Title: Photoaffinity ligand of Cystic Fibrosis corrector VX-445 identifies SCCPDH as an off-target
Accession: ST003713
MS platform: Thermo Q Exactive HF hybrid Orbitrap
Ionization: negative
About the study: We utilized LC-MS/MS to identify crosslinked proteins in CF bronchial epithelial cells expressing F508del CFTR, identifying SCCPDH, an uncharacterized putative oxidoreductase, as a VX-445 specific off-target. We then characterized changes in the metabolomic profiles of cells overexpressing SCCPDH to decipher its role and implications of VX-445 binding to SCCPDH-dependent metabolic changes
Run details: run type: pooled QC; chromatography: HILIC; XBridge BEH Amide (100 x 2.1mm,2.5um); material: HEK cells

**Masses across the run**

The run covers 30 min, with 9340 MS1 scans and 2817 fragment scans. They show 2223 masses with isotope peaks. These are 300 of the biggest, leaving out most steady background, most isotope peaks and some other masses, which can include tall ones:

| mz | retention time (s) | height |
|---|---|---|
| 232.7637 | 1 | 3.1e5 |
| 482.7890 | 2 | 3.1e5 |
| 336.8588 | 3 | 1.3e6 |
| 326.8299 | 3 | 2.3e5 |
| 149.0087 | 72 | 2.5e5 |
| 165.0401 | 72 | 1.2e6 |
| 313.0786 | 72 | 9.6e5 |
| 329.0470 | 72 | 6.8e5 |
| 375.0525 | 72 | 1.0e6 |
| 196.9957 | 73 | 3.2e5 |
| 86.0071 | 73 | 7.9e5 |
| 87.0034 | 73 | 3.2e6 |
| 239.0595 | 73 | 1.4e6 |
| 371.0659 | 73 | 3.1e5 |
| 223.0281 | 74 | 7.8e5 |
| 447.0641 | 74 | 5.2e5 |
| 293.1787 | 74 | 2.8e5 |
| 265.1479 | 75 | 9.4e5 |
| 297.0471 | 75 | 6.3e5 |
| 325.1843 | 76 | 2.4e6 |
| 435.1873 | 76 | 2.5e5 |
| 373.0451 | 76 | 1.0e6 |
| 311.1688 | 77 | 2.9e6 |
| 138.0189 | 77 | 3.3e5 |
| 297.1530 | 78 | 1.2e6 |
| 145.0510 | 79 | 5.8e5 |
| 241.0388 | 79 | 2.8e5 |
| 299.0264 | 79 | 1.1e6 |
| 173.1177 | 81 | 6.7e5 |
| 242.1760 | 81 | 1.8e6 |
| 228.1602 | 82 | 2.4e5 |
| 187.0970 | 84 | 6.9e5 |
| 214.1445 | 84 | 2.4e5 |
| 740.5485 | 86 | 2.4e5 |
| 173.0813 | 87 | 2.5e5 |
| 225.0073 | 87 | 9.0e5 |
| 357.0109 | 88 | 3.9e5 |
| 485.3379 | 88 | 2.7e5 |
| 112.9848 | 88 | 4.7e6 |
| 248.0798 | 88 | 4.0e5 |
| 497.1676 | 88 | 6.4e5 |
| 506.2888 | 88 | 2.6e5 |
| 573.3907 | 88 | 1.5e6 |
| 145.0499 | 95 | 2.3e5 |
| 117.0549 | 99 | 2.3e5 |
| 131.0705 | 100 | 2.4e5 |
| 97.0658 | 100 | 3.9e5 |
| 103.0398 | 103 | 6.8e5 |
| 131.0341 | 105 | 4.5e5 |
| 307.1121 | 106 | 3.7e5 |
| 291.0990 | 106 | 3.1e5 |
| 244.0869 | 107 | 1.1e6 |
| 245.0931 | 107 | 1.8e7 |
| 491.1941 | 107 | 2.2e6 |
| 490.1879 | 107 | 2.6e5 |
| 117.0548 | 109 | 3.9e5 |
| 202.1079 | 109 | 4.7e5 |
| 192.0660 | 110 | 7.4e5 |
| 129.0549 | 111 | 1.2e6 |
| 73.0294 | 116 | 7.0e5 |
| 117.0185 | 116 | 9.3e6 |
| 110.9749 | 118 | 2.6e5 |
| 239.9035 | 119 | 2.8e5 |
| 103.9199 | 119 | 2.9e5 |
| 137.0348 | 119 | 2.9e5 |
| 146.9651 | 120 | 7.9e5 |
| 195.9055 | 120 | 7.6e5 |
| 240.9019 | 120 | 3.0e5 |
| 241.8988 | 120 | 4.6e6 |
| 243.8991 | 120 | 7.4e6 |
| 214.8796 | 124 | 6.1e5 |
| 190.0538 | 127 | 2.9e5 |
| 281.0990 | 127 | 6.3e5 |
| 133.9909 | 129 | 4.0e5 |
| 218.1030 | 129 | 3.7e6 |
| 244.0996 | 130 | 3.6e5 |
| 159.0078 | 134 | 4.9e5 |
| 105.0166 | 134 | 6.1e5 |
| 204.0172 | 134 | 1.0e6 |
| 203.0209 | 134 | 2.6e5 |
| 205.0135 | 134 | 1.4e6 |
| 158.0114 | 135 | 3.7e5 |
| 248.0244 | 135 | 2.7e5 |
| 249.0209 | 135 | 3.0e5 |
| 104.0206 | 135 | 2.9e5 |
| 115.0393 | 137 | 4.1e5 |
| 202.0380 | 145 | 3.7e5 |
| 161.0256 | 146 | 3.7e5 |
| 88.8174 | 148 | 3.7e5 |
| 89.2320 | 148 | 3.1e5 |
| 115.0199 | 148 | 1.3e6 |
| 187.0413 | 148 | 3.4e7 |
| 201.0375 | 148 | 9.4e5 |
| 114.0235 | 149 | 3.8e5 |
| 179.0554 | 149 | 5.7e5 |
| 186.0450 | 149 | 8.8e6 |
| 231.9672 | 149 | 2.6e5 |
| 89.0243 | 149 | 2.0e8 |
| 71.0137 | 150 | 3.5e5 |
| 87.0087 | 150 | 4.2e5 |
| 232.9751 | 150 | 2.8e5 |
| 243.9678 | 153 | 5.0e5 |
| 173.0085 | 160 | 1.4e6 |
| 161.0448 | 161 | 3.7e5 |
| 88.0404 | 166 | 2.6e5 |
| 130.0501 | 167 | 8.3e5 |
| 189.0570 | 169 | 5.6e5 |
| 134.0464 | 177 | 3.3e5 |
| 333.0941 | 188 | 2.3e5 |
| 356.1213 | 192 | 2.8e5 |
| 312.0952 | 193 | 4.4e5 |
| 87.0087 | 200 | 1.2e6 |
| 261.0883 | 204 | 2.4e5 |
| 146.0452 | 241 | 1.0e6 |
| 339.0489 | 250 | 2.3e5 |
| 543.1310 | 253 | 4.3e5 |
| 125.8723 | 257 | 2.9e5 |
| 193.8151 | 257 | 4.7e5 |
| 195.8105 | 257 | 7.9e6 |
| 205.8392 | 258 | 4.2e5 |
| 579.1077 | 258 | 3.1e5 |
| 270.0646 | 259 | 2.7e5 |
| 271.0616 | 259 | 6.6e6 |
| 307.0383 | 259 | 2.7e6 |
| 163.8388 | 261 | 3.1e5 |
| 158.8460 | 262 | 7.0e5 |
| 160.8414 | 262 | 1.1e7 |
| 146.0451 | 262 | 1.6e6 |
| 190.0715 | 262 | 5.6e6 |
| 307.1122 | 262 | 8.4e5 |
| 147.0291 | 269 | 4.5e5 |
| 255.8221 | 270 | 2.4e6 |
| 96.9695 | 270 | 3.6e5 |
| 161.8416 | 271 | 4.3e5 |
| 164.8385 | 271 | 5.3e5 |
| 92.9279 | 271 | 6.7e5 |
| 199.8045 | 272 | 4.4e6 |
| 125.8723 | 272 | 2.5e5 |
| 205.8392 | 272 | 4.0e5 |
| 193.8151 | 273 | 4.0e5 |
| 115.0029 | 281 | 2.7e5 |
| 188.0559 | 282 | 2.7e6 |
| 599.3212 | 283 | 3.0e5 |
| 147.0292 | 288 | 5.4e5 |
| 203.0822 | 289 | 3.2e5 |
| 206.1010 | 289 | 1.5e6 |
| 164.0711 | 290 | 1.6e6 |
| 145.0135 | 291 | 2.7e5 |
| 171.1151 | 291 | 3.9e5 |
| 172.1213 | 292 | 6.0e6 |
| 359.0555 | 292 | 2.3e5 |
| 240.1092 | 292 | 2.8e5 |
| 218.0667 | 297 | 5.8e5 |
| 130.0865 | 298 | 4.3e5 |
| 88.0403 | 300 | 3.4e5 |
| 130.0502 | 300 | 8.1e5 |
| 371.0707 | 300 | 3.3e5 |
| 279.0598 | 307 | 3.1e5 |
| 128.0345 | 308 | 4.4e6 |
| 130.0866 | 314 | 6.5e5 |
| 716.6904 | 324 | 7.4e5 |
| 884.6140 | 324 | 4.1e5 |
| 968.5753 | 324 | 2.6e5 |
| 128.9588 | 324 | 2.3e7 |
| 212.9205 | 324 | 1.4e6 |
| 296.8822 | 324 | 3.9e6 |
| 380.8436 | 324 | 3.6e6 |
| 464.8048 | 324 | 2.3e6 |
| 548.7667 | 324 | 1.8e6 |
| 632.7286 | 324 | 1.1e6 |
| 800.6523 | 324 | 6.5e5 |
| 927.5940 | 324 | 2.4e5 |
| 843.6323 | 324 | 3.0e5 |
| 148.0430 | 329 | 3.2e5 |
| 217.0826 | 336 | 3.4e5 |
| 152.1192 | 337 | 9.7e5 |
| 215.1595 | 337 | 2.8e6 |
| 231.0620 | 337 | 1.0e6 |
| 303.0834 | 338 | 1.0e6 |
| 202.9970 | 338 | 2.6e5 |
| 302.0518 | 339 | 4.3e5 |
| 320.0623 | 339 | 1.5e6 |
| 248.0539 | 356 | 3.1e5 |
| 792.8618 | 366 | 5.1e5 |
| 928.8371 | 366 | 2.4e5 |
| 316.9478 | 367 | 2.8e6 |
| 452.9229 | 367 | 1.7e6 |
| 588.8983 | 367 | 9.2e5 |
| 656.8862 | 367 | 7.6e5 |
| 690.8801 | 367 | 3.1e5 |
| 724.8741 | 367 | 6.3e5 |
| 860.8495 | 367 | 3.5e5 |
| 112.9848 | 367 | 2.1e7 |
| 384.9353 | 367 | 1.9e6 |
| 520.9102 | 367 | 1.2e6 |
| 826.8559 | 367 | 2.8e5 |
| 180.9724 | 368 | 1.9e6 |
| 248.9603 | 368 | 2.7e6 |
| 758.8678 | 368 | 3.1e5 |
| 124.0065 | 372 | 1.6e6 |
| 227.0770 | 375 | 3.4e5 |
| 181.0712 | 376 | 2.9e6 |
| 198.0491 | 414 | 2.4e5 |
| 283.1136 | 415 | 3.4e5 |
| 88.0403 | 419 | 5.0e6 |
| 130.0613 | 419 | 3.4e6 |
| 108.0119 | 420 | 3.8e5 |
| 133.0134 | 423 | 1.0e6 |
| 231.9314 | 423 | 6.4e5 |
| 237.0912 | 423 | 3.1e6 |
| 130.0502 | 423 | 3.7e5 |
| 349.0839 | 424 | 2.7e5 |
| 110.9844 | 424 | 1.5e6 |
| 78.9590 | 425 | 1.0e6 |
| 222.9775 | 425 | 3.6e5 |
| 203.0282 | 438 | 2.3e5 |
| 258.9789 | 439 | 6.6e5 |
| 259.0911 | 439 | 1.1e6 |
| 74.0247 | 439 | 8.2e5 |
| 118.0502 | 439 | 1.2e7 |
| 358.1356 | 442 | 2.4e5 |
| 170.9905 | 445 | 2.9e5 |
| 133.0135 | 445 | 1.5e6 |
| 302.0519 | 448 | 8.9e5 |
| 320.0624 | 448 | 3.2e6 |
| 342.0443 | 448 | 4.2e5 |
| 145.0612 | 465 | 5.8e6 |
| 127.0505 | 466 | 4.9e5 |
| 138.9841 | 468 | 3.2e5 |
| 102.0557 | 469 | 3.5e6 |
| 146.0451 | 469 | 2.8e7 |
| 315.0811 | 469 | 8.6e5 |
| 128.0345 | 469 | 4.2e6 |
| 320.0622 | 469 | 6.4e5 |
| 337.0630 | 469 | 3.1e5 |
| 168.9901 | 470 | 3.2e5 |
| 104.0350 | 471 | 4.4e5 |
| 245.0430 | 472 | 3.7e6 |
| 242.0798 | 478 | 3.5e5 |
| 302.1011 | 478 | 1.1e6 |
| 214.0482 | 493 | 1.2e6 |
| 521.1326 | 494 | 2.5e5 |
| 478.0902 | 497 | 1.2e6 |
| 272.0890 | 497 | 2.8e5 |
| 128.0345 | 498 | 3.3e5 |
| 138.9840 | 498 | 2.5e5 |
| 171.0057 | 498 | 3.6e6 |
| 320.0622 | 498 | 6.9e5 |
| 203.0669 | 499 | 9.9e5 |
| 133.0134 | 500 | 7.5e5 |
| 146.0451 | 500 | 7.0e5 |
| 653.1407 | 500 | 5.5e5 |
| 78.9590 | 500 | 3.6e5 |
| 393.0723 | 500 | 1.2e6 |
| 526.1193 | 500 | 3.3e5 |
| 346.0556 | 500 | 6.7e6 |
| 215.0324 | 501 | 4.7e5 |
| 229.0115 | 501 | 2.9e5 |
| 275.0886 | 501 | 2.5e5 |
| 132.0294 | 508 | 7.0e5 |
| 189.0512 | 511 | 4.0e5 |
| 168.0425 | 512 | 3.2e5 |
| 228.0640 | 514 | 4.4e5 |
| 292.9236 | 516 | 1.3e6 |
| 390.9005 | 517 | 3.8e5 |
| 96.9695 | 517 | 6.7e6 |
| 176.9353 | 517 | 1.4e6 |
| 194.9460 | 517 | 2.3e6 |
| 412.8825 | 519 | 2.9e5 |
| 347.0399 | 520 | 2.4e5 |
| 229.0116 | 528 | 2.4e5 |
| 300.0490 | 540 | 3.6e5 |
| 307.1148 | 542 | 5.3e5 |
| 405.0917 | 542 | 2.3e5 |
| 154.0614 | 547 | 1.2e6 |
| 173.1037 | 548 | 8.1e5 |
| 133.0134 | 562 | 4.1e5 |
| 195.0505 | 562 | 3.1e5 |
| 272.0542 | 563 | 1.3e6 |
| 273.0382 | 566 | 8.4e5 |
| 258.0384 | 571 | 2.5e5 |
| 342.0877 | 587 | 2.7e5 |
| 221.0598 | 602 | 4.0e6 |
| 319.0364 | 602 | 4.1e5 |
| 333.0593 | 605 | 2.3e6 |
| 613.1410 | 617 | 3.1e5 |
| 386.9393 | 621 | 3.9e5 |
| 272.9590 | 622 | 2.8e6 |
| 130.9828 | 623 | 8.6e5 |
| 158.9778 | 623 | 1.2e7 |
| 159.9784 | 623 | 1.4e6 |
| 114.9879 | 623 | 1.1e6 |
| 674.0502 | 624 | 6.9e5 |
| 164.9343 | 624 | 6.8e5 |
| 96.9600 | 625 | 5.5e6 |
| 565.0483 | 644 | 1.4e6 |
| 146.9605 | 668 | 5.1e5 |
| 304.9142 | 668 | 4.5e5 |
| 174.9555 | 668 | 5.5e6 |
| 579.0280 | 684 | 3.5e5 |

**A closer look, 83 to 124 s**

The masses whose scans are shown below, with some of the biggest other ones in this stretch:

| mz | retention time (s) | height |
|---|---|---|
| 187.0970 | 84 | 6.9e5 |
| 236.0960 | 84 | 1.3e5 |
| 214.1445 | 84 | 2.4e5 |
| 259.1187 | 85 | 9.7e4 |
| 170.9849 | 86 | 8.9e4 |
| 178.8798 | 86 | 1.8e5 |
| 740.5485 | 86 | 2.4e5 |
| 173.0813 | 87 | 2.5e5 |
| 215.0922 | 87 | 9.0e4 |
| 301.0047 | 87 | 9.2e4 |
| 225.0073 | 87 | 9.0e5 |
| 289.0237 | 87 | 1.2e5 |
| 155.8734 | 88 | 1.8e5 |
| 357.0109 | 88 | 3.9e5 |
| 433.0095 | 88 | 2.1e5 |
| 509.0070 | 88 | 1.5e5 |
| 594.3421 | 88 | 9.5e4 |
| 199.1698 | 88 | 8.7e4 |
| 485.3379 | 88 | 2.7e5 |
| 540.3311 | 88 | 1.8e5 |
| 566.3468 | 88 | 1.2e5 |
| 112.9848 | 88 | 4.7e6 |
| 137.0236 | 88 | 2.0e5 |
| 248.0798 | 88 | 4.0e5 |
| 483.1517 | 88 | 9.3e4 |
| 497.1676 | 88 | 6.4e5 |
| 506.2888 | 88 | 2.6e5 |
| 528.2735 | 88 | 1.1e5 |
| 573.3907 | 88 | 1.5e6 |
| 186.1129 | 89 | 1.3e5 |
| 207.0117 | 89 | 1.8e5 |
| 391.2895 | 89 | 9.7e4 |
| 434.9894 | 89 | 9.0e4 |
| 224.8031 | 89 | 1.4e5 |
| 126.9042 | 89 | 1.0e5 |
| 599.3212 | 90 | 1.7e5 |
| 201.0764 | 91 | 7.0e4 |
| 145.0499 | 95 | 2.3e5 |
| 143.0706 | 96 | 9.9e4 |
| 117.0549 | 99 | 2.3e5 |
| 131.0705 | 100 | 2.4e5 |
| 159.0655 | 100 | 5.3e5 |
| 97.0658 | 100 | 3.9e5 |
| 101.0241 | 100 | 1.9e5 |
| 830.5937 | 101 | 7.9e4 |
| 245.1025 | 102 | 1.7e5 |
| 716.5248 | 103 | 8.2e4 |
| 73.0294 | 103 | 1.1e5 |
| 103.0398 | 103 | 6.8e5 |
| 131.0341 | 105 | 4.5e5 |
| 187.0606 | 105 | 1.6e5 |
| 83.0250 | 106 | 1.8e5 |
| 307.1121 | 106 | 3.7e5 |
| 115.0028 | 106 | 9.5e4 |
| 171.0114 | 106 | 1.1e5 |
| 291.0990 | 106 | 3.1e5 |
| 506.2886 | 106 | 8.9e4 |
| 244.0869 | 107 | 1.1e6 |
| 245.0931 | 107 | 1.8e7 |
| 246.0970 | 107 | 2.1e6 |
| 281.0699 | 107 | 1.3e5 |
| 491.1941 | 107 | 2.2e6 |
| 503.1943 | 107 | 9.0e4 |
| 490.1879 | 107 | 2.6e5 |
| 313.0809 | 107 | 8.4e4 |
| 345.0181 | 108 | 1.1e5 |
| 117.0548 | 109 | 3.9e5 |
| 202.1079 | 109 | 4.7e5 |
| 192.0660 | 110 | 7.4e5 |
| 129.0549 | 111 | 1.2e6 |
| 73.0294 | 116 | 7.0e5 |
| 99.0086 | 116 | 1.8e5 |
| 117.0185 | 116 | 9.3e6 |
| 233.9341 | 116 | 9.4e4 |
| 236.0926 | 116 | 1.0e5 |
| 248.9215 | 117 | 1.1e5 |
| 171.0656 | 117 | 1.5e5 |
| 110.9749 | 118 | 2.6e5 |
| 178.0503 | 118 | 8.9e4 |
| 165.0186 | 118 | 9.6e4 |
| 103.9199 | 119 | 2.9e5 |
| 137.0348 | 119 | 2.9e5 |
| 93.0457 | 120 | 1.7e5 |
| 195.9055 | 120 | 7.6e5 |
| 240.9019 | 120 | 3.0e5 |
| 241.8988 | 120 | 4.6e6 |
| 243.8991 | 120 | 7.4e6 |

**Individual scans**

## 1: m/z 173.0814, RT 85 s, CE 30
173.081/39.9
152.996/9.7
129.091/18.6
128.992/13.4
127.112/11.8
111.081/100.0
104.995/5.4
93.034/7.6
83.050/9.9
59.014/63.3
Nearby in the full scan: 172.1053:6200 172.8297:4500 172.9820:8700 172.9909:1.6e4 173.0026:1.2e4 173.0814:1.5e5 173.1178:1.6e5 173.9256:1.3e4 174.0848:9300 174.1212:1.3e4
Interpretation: Composition C8H13O4-; not identified further. Class: Fatty Acyls.
Peak assignments: m/z 173.081 precursor | m/z 129.091 C7H13O2- (CO2 lost) | m/z 111.081 C7H11O- (CH2O3 lost) | m/z 93.034 C6H5O- | m/z 83.050 C5H7O- (C3H6O3 lost) | m/z 59.014 C2H3O2- (C6H10O2 lost)

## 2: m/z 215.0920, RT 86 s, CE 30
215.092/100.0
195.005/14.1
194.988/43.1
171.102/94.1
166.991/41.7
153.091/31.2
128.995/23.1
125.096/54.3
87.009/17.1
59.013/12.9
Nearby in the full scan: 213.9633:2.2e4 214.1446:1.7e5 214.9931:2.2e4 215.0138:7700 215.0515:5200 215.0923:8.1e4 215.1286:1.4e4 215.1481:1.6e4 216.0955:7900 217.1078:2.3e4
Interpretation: Composition C10H15O5-; not identified further.
Peak assignments: m/z 215.092 precursor | m/z 171.102 C9H15O3- (CO2 lost) | m/z 153.091 C9H13O2- (CH2O3 lost) | m/z 125.096 C8H13O- (C2H2O4 lost) | m/z 87.009 C3H3O3- (C7H12O2 lost) | m/z 59.013 C2H3O2- (C8H12O3 lost)

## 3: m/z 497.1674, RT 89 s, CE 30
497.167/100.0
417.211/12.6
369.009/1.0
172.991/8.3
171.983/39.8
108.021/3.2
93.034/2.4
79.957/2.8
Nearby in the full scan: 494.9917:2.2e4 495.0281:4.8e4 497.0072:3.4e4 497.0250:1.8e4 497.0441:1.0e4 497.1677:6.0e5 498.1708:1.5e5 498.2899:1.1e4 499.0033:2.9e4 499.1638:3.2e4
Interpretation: Ion C24H33O7S2-, likely [M-H]- of C24H34O7S2; structure open. Class: Benzene and substituted derivatives.
Peak assignments: m/z 497.167 precursor | m/z 417.211 C24H33O4S- (SO3 lost) | m/z 172.991 C6H5O4S- | m/z 93.034 C6H5O-
Chance of each structure for C24H34O7S2 [M-H]-: 4-dodecyl-2-(4-sulfophenoxy)benzenesulfonic acid, CCCCCCCCCCCCc1ccc(S(=O)(=O)O)c(Oc2ccc(S(=O)(=O)O)cc2)c1 0.22 | 2-dodecyl-4-(4-sulfophenoxy)benzenesulfonic acid, CCCCCCCCCCCCc1cc(Oc2ccc(S(=O)(=O)O)cc2)ccc1S(=O)(=O)O 0.07 | 2-dodecyl-6-(4-sulfophenoxy)benzenesulfonic acid, CCCCCCCCCCCCc1cccc(Oc2ccc(S(=O)(=O)O)cc2)c1S(=O)(=O)O 0.07 | 2-dodecyl-3-(2-sulfophenoxy)benzenesulfonic acid, CCCCCCCCCCCCc1c(Oc2ccccc2S(=O)(=O)O)cccc1S(=O)(=O)O 0.05 | 5-dodecyl-2-(4-sulfophenoxy)benzenesulfonic acid, CCCCCCCCCCCCc1ccc(Oc2ccc(S(=O)(=O)O)cc2)c(S(=O)(=O)O)c1 0.04 | other 0.55

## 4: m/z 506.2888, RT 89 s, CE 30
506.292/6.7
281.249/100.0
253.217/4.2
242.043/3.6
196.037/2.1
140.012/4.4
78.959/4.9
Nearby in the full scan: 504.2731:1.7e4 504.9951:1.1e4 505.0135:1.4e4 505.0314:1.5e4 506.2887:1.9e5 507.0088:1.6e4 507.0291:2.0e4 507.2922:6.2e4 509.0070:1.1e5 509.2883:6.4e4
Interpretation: Ion C24H45NO8P-, likely [M-H]- of C24H46NO8P; structure open. Class: Glycerophospholipids.
Peak assignments: m/z 506.292 precursor | m/z 281.249 C18H33O2- | m/z 253.217 C16H29O2- | m/z 140.012 C2H7NO4P- | m/z 78.959 O3P-
Chance of each structure for C24H46NO8P [M-H]-: CCCCCCCCC=CCCCCCCCC(=O)OCC(COP(=O)(O)OCCN)OC=O (in silico) 0.15 | CCCCCCCCC=CCCCCCCCC(=O)OC(COC=O)COP(=O)(O)OCCN (in silico) 0.08 | other 0.77

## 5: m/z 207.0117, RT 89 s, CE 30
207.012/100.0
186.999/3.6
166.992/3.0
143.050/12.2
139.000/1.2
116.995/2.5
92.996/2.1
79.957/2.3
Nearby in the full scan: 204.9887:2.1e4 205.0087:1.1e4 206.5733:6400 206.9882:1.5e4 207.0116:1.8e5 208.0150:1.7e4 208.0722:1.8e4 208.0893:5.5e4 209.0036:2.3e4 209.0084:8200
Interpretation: Ion C10H7O3S-, likely [M-H]- of C10H8O3S; structure open. Class: Naphthalenes.
Peak assignments: m/z 207.012 precursor | m/z 143.050 C10H7O- (O2S lost)
Chance of each structure for C10H8O3S [M-H]-: 2-Naphthalenesulfonic acid, O=S(=O)(O)c1ccc2ccccc2c1 0.48 | 1-naphthalenesulfonate, O=S(=O)(O)c1cccc2ccccc12 0.33 | other 0.19

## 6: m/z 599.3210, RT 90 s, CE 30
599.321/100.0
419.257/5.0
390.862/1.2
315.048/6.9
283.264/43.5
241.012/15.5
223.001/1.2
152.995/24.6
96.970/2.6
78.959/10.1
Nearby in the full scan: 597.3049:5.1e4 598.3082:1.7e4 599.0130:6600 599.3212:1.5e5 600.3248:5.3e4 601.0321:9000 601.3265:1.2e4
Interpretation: [M-H]- of LPI 18:0, C27H53O12P (rule-based lipid annotation).
Peak assignments: m/z 599.321 precursor | m/z 419.257 C21H40O6P- (C6H12O6 lost) | m/z 283.264 C18H35O2- | m/z 152.995 C3H6O5P- | m/z 96.970 H2O4P- | m/z 78.959 O3P-

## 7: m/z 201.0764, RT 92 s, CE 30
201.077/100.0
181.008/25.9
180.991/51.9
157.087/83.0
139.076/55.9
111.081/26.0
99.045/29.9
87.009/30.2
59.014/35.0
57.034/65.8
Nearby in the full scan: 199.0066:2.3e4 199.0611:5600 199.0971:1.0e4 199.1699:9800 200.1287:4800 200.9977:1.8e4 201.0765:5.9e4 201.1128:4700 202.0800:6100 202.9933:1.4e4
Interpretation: Composition C9H13O5-; not identified further.
Peak assignments: m/z 201.077 precursor | m/z 157.087 C8H13O3- (CO2 lost) | m/z 139.076 C8H11O2- (CH2O3 lost) | m/z 111.081 C7H11O- (C2H2O4 lost) | m/z 99.045 C5H7O2- (C4H6O3 lost) | m/z 87.009 C3H3O3- (C6H10O2 lost) | m/z 59.014 C2H3O2- (C7H10O3 lost) | m/z 57.034 C3H5O- (C6H8O4 lost)

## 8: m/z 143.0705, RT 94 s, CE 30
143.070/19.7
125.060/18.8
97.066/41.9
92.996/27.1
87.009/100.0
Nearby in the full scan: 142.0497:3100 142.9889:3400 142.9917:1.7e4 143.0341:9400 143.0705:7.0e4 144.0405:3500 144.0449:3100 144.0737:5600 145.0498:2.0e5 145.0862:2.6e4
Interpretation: Composition C7H11O3-; not identified further.
Peak assignments: m/z 143.070 precursor | m/z 125.060 C7H9O2- (H2O lost) | m/z 97.066 C6H9O- (CH2O2 lost) | m/z 87.009 C3H3O3- (C4H8 lost)

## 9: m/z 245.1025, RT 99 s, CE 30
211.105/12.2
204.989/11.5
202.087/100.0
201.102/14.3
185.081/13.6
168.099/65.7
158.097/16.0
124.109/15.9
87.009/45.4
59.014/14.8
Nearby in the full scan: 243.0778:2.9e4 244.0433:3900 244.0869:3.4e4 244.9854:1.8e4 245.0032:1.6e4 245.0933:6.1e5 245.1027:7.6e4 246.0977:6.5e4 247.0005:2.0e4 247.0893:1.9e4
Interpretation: Unknown. The spectrum may be mixed.

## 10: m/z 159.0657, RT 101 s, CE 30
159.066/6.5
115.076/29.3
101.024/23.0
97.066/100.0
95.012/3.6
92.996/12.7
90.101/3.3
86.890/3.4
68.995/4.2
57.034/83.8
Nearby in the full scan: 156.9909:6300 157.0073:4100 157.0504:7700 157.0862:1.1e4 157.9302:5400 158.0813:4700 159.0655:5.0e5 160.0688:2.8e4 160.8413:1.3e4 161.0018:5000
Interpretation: Composition C7H11O4-; not identified further.
Peak assignments: m/z 159.066 precursor | m/z 115.076 C6H11O2- (CO2 lost) | m/z 101.024 C4H5O3- (C3H6O lost) | m/z 97.066 C6H9O- (CH2O3 lost) | m/z 57.034 C3H5O- (C4H6O3 lost)

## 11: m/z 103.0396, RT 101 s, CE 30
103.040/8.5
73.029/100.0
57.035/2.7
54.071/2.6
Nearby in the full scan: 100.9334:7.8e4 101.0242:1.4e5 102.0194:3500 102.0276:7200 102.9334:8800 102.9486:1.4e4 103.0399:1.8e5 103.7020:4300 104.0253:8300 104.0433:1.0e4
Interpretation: Composition C4H7O3-; not identified further. A better scan would help confirm this.
Peak assignments: m/z 103.040 precursor | m/z 73.029 C3H5O2- (CH2O lost)

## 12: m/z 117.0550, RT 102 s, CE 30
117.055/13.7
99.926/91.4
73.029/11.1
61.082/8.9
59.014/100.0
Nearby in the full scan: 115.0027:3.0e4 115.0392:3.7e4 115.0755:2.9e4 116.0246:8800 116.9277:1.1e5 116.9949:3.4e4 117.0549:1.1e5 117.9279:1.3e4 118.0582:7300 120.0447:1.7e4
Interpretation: Ion C5H9O3-, likely [M-H]- of C5H10O3; structure open. The spectrum may be mixed.
Peak assignments: m/z 117.055 precursor | m/z 73.029 C3H5O2- (C2H4O lost) | m/z 59.014 C2H3O2- (C3H6O lost)
Chance of each structure for C5H10O3 [M-H]-: 3-hydroxyisovaleric acid, CC(C)(O)CC(=O)O 0.16 | 4-hydroxy-3-methoxybutan-2-one, COC(CO)C(C)=O 0.05 | other 0.79

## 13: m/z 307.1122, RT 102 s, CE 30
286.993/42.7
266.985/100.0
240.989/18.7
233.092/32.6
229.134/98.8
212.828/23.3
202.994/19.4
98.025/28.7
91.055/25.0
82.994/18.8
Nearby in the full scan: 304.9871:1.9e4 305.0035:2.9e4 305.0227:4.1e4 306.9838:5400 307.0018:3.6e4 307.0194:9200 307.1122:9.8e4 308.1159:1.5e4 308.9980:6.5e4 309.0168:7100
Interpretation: Composition C15H19N2O3S-; not identified further.

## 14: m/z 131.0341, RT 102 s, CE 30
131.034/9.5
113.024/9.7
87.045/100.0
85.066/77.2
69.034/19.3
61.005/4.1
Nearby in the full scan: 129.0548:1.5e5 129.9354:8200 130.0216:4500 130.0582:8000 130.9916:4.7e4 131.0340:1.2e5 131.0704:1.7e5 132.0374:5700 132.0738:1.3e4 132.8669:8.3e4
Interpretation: Tentatively Glutaric acid, O=C(O)CCCC(=O)O (C5H8O4, [M-H]-). The spectrum may be mixed.
Peak assignments: m/z 131.034 precursor | m/z 113.024 C5H5O3- (H2O lost) | m/z 87.045 C4H7O2- (CO2 lost) | m/z 69.034 C4H5O- (CH2O3 lost)
Chance of each structure for C5H8O4 [M-H]-: Glutaric acid, O=C(O)CCCC(=O)O 0.63 | Methylsuccinic acid, CC(CC(=O)O)C(=O)O 0.04 | 2-hydroxy-2-methyl-3-oxobutanoic acid, CC(=O)C(C)(O)C(=O)O 0.03 | other 0.30

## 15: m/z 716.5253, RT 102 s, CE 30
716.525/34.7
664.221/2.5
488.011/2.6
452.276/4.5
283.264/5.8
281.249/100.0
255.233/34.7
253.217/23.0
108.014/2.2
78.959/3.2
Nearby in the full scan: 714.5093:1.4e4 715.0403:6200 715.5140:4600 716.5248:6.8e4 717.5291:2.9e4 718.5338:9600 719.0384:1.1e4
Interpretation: Composition C39H75NO8P-; not identified further. Class: Glycerophospholipids.
Peak assignments: m/z 716.525 precursor | m/z 452.276 C21H43NO7P- | m/z 283.264 C18H35O2- | m/z 281.249 C18H33O2- | m/z 255.233 C16H31O2- | m/z 253.217 C16H29O2-

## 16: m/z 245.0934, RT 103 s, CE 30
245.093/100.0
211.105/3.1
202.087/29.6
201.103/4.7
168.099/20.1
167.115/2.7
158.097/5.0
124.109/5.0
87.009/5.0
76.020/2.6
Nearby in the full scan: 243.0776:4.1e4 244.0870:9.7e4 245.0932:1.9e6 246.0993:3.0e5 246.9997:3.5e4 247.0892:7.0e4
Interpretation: Ion C13H13N2O3-, likely [M-H]- of C13H14N2O3; structure open.
Peak assignments: m/z 245.093 precursor | m/z 202.087 C12H12NO2- (HNCO lost) | m/z 201.103 C12H13N2O- (CO2 lost) | m/z 158.097 C11H12N- (C2HNO3 lost) | m/z 87.009 C3H3O3- (C10H10N2 lost)

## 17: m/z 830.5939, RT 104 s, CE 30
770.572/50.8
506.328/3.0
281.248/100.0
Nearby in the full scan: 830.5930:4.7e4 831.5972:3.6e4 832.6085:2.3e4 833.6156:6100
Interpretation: Lipid: PC 18:1_18:1 (C44H84NO8P, [M+HCOO]-).
Peak assignments: m/z 770.572 C43H81NO8P- (C2H4O2 lost) | m/z 281.248 C18H33O2-

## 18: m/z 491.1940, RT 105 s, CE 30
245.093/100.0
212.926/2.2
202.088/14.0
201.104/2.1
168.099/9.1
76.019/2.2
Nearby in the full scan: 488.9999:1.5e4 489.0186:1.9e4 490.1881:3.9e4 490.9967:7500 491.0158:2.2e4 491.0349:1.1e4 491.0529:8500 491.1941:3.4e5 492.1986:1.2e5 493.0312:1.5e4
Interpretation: Comes out with scan 16, and the two masses fit one molecule, C13H14N2O3, as [M-H]- there and [2M-H]- here. Going by this scan only: Possibly a dimer of the ion at 245.093. Candidate ion formulas, none certain: C26H27N4O6-, score 0.09.

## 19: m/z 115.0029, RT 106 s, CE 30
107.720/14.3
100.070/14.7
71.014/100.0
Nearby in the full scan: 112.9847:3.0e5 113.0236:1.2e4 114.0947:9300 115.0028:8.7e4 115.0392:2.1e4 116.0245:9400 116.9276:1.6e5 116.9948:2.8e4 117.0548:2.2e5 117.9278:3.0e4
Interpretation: Ion formula probably C4H3O4-.
Peak assignments: m/z 71.014 C3H3O2- (CO2 lost)
Chance of each structure for C4H4O4 [M-H]-: Fumaric acid, O=C(O)C=CC(=O)O 0.16 | other 0.84

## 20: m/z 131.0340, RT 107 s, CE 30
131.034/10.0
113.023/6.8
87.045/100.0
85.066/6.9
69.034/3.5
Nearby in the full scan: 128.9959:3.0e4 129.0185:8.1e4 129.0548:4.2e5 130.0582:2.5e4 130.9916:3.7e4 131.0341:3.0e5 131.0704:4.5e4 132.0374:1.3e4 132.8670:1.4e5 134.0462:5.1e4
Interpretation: Tentatively Glutaric acid, O=C(O)CCCC(=O)O (C5H8O4, [M-H]-).
Peak assignments: m/z 131.034 precursor | m/z 113.023 C5H5O3- (H2O lost) | m/z 87.045 C4H7O2- (CO2 lost)
Chance of each structure for C5H8O4 [M-H]-: Glutaric acid, O=C(O)CCCC(=O)O 0.65 | Methylsuccinic acid, CC(CC(=O)O)C(=O)O 0.04 | 2-hydroxy-2-methyl-3-oxobutanoic acid, CC(=O)C(C)(O)C(=O)O 0.03 | other 0.28

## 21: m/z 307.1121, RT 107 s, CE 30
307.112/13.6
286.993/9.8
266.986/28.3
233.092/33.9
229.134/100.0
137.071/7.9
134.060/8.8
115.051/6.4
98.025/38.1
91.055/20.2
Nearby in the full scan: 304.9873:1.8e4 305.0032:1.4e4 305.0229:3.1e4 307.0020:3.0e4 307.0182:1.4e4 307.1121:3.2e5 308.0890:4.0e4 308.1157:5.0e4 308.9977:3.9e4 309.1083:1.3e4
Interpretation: [M-H]- of C15H20N2O3S, probably benzylpenilloic acid, CC1(C)SC(CNC(=O)Cc2ccccc2)NC1C(=O)O. Class: Carboxylic acids and derivatives.
Peak assignments: m/z 307.112 precursor | m/z 233.092 C12H13N2O3- (C3H6S lost) | m/z 229.134 C14H17N2O- (CH2O2S lost) | m/z 137.071 C7H9N2O- (C8H10O2S lost) | m/z 134.060 C8H8NO- (*NC(=O)Cc1ccccc1) | m/z 115.051 C4H7N2O2- (C11H12OS lost) | m/z 98.025 C4H4NO2- | m/z 91.055 C7H7- (*Cc1ccccc1)
Chance of each structure for C15H20N2O3S [M-H]-: benzylpenilloic acid, CC1(C)SC(CNC(=O)Cc2ccccc2)NC1C(=O)O 0.75 | other 0.25

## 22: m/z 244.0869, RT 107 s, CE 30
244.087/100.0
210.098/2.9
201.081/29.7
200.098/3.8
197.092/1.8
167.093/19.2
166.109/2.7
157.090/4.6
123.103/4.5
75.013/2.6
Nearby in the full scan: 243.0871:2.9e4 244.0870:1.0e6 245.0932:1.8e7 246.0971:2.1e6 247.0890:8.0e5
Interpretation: Mass differences fit HNCO to 201.081, CO2 to 200.098.

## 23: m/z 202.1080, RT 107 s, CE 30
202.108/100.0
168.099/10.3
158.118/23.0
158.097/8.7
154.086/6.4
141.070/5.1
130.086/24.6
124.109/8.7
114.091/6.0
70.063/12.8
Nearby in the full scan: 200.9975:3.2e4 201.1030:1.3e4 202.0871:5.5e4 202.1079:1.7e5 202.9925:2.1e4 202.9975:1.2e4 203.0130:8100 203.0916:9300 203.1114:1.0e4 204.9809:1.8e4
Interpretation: Ion C9H16NO4-, likely [M-H]- of C9H17NO4; structure open. Class: Carboxylic acids and derivatives. A better scan would help confirm this.
Peak assignments: m/z 202.108 precursor | m/z 158.118 C8H16NO2- (CO2 lost) | m/z 154.086 C8H12NO2- (CH4O2 lost) | m/z 130.086 C6H12NO2- (C3H4O2 lost) | m/z 114.091 C6H12NO- (C3H4O3 lost)

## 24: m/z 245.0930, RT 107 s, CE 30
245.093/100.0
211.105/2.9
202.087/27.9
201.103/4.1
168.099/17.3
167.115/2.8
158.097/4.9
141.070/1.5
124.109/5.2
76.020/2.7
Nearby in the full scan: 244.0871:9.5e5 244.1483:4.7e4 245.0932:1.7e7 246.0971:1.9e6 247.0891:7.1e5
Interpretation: Ion C13H13N2O3-, likely [M-H]- of C13H14N2O3; structure open.
Peak assignments: m/z 245.093 precursor | m/z 202.087 C12H12NO2- (HNCO lost) | m/z 201.103 C12H13N2O- (CO2 lost) | m/z 158.097 C11H12N- (C2HNO3 lost) | m/z 141.070 C11H9- (C2H4N2O3 lost)

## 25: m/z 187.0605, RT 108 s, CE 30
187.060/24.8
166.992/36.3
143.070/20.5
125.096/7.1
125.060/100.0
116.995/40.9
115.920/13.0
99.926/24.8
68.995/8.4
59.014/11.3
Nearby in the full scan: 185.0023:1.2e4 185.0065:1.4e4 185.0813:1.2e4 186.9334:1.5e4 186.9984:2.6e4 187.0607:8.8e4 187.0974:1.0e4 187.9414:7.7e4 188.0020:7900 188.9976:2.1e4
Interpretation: Ion C8H11O5-, likely [M-H]- of C8H12O5; structure open.
Peak assignments: m/z 187.060 precursor | m/z 143.070 C7H11O3- (CO2 lost) | m/z 125.060 C7H9O2- (CH2O3 lost) | m/z 59.014 C2H3O2- (C6H8O3 lost)

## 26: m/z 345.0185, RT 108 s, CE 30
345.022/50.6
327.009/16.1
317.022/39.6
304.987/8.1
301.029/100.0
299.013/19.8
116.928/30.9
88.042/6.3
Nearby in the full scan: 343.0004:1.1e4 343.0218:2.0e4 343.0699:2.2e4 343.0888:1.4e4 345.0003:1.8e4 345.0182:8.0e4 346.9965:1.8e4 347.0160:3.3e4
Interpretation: Mass differences fit H2O to 327.009, CO to 317.022, CO2 to 301.029, CH2O2 to 299.013.

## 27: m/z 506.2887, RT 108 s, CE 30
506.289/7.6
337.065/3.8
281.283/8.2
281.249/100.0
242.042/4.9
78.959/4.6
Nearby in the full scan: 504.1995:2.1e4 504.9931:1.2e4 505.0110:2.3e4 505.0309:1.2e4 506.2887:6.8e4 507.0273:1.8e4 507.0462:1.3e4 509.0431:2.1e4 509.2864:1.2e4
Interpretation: Ion C24H45NO8P-, likely [M-H]- of C24H46NO8P; structure open. Class: Glycerophospholipids. A better scan would help confirm this.
Peak assignments: m/z 506.289 precursor | m/z 281.283 C19H37O- | m/z 281.249 C18H33O2- | m/z 242.042 C6H13NO7P- | m/z 78.959 O3P-
Chance of each structure for C24H46NO8P [M-H]-: CCCCCCCCC=CCCCCCCCC(=O)OCC(COP(=O)(O)OCCN)OC=O (in silico) 0.14 | CCCCCCCCC=CCCCCCCCC(=O)OC(COC=O)COP(=O)(O)OCCN (in silico) 0.07 | other 0.79

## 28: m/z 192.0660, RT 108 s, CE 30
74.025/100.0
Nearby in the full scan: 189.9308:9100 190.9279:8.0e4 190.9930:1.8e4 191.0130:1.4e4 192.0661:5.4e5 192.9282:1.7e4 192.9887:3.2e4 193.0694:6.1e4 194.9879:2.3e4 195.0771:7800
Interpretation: Composition C10H10NO3-; not identified further. A better scan would help confirm this.
Peak assignments: m/z 74.025 C2H4NO2- (C8H6O lost)

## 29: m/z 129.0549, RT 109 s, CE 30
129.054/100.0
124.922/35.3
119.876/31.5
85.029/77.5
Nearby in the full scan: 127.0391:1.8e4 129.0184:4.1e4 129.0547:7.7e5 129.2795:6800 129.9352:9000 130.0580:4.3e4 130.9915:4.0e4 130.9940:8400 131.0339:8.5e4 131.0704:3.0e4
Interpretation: Ion C6H9O3-, likely [M-H]- of C6H10O3; structure open.
Peak assignments: m/z 129.054 precursor | m/z 85.029 C4H5O2- (C2H4O lost)
Chance of each structure for C6H10O3 [M-H]-: 2-Oxohexanoic acid, CCCCC(=O)C(=O)O 0.31 | 4-methyl-2-oxopentanoic acid, CC(C)CC(=O)C(=O)O 0.06 | other 0.63

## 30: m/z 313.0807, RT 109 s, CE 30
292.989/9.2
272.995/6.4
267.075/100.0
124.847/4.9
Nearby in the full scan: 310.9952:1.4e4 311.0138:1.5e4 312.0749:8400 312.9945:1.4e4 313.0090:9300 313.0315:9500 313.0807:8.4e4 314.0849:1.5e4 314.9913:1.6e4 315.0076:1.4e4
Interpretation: Elutes with scan 16, and together they fit one molecule, C13H14N2O3, as [M-H]- there and [M-H+HCOONa]- here. That would make the ion C14H14N2NaO5-.
Peak assignments: m/z 267.075 C13H12N2NaO3- (CH2O2 lost)

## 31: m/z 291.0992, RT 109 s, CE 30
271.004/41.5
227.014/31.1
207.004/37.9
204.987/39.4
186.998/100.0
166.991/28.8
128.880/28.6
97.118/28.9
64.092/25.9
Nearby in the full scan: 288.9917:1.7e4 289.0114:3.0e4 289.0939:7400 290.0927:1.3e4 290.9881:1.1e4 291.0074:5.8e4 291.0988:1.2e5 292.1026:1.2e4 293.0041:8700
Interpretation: Elutes with scan 16, and together they fit one molecule, C13H14N2O3, as [M-H]- there and [M+HCOO]- here. That would make the ion C14H15N2O5-.

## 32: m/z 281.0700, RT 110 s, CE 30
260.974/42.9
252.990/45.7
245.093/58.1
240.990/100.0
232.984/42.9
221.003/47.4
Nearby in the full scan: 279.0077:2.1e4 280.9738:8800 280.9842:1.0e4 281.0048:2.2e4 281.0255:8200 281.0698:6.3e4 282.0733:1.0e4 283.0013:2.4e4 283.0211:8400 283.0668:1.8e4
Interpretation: Appears at about the same time as scan 16, and the two masses fit one molecule, C13H14N2O3, as [M-H]- there and [M+Cl]- here. The ion is then C13H14ClN2O3-.

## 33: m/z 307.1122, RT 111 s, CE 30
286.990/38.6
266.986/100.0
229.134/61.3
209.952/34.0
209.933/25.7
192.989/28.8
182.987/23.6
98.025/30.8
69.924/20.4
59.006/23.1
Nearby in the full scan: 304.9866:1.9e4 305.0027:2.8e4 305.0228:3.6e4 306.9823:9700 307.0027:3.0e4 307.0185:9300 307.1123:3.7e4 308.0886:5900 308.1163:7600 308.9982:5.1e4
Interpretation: Composition C15H19N2O3S-; not identified further. A better scan would help confirm this. Some main peaks are unassigned, so the spectrum may be mixed. The spectrum may be mixed.

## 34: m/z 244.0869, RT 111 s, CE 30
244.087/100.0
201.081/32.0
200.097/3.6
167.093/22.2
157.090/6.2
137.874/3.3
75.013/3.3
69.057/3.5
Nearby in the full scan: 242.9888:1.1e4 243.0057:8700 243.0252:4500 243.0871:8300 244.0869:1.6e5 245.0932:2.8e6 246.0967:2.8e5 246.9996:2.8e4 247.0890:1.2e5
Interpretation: Mass differences fit HNCO to 201.081, CO2 to 200.097.

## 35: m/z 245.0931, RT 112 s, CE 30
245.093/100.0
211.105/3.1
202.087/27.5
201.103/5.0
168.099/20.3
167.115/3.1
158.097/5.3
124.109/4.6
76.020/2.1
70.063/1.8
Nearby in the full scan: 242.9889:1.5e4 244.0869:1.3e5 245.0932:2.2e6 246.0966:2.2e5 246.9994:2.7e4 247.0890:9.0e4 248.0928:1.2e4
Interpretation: Ion C13H13N2O3-, likely [M-H]- of C13H14N2O3; structure open.
Peak assignments: m/z 245.093 precursor | m/z 202.087 C12H12NO2- (HNCO lost) | m/z 201.103 C12H13N2O- (CO2 lost) | m/z 158.097 C11H12N- (C2HNO3 lost)

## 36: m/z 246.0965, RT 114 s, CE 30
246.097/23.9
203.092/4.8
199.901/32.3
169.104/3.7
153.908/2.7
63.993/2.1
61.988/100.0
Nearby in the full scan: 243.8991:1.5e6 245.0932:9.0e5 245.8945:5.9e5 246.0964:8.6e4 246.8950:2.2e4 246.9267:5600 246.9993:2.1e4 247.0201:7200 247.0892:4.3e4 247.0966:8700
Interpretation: Ion formula probably C13H13N2O3-. What was isolated is the M+1 isotope of that ion. The spectrum may be mixed.

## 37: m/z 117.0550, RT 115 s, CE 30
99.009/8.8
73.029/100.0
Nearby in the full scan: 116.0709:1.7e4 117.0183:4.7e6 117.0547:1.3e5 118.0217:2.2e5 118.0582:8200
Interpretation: Ion formula probably C5H9O3-. The spectrum may be mixed.
Peak assignments: m/z 73.029 C3H5O2- (C2H4O lost)

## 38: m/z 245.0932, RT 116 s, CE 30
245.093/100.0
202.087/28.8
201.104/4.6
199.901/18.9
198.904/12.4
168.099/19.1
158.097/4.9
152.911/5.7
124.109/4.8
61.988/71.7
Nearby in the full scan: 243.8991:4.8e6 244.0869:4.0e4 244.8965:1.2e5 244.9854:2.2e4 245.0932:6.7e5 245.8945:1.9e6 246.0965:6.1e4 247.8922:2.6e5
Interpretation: Ion formula probably C13H13N2O3-. A better scan would help confirm this.
Peak assignments: m/z 245.093 precursor | m/z 202.087 C12H12NO2- (HNCO lost) | m/z 201.104 C12H13N2O- (CO2 lost) | m/z 158.097 C11H12N- (C2HNO3 lost)

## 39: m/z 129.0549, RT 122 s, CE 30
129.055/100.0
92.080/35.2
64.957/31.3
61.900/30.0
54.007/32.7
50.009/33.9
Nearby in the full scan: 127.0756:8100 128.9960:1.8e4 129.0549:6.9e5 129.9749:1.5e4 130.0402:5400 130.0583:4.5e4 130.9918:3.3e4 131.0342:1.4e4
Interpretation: Ion formula probably C6H9O3-. Some main peaks are unassigned, so the spectrum may be mixed.

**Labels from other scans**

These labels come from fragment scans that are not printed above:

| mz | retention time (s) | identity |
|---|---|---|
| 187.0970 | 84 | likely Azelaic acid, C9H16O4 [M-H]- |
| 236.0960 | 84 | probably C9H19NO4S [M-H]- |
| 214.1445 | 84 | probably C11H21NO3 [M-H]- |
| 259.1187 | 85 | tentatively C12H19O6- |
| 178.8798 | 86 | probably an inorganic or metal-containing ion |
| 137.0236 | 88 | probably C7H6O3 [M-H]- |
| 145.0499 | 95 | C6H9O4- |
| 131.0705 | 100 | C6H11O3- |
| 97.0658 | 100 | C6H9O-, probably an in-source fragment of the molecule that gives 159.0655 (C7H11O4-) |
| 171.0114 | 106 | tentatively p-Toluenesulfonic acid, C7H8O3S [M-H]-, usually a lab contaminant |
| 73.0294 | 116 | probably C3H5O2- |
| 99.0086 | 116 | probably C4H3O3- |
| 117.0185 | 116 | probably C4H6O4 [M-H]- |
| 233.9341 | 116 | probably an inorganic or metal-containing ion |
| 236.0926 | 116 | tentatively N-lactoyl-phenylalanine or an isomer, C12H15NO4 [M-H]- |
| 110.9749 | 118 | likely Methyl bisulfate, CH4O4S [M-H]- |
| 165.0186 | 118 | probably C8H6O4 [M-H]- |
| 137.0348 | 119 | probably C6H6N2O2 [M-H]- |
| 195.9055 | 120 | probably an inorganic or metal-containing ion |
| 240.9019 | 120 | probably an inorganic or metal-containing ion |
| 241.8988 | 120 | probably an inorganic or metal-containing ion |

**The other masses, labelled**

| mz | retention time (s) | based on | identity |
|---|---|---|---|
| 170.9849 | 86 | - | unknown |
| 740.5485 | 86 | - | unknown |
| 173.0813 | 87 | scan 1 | C8H13O4- |
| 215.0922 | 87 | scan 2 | C10H15O5- |
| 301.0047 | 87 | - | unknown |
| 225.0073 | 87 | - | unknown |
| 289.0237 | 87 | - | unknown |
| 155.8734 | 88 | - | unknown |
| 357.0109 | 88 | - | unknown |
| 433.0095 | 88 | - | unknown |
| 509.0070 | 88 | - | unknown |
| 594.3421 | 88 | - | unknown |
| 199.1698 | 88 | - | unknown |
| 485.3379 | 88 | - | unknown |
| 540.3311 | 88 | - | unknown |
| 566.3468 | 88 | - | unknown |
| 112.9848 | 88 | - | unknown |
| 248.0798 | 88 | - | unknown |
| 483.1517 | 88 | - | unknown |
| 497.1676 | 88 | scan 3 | probably C24H34O7S2 [M-H]- |
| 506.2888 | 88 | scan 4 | probably C24H46NO8P [M-H]- |
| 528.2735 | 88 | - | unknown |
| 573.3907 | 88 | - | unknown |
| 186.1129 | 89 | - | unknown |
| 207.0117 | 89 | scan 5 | probably C10H8O3S [M-H]- |
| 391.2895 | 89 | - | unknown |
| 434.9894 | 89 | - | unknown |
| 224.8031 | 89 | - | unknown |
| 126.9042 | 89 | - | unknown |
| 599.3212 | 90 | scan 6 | LPI 18:0, C27H53O12P [M-H]- |
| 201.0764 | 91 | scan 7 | C9H13O5- |
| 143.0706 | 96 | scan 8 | C7H11O3- |
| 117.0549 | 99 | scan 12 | probably C5H10O3 [M-H]- (the spectrum may be mixed) |
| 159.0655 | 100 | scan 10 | C7H11O4- |
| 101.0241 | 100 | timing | probably an in-source fragment of the molecule that gives 159.0655 (C7H11O4-) |
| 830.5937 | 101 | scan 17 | PC 18:1_18:1, C44H84NO8P [M+HCOO]- |
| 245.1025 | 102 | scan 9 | unknown |
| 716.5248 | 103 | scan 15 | C39H75NO8P- |
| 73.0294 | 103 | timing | probably an in-source fragment of the molecule that gives 103.0398 (C4H7O3-) |
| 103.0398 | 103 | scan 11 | probably C4H7O3- |
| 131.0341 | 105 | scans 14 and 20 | tentatively Glutaric acid, C5H8O4 [M-H]- (the spectrum may be mixed) |
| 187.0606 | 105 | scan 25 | probably C8H12O5 [M-H]- |
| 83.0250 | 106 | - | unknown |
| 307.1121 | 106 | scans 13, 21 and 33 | likely benzylpenilloic acid, C15H20N2O3S [M-H]- |
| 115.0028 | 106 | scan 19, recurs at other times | tentatively C4H3O4- (perhaps background, or a peak's tail) |
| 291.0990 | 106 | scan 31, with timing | probably [M+HCOO]- of the molecule that gives 245.0931 (C13H14N2O3) |
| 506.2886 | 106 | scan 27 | probably C24H46NO8P [M-H]- |
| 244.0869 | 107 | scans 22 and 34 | unknown |
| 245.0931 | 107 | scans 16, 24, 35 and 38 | probably C13H14N2O3 [M-H]- |
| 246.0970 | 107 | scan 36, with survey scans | probably an isotope peak of 245.0931 |
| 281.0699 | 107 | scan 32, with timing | probably [M+Cl]- of the molecule that gives 245.0931 (C13H14N2O3) |
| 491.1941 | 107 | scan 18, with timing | probably [2M-H]- of the molecule that gives 245.0931 (C13H14N2O3) |
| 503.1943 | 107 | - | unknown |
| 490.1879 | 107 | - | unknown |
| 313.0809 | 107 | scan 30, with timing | probably [M-H+HCOONa]- of the molecule that gives 245.0931 (C13H14N2O3) |
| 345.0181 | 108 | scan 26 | unknown |
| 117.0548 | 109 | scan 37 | tentatively C5H9O3- (the spectrum may be mixed) |
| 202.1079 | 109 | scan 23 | probably C9H17NO4 [M-H]- |
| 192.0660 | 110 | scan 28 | probably C10H10NO3- |
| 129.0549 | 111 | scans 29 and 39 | probably C6H10O3 [M-H]- |
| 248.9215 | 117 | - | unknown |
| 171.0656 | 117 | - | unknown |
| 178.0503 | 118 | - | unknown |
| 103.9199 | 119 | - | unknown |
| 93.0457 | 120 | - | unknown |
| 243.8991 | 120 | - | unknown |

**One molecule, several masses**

- At 107 s, 5 masses probably come from one molecule, C13H14N2O3: 245.0931 [M-H]-, 291.0990 [M+HCOO]-, 281.0699 [M+Cl]-, 313.0809 [M-H+HCOONa]- and 491.1941 [2M-H]-.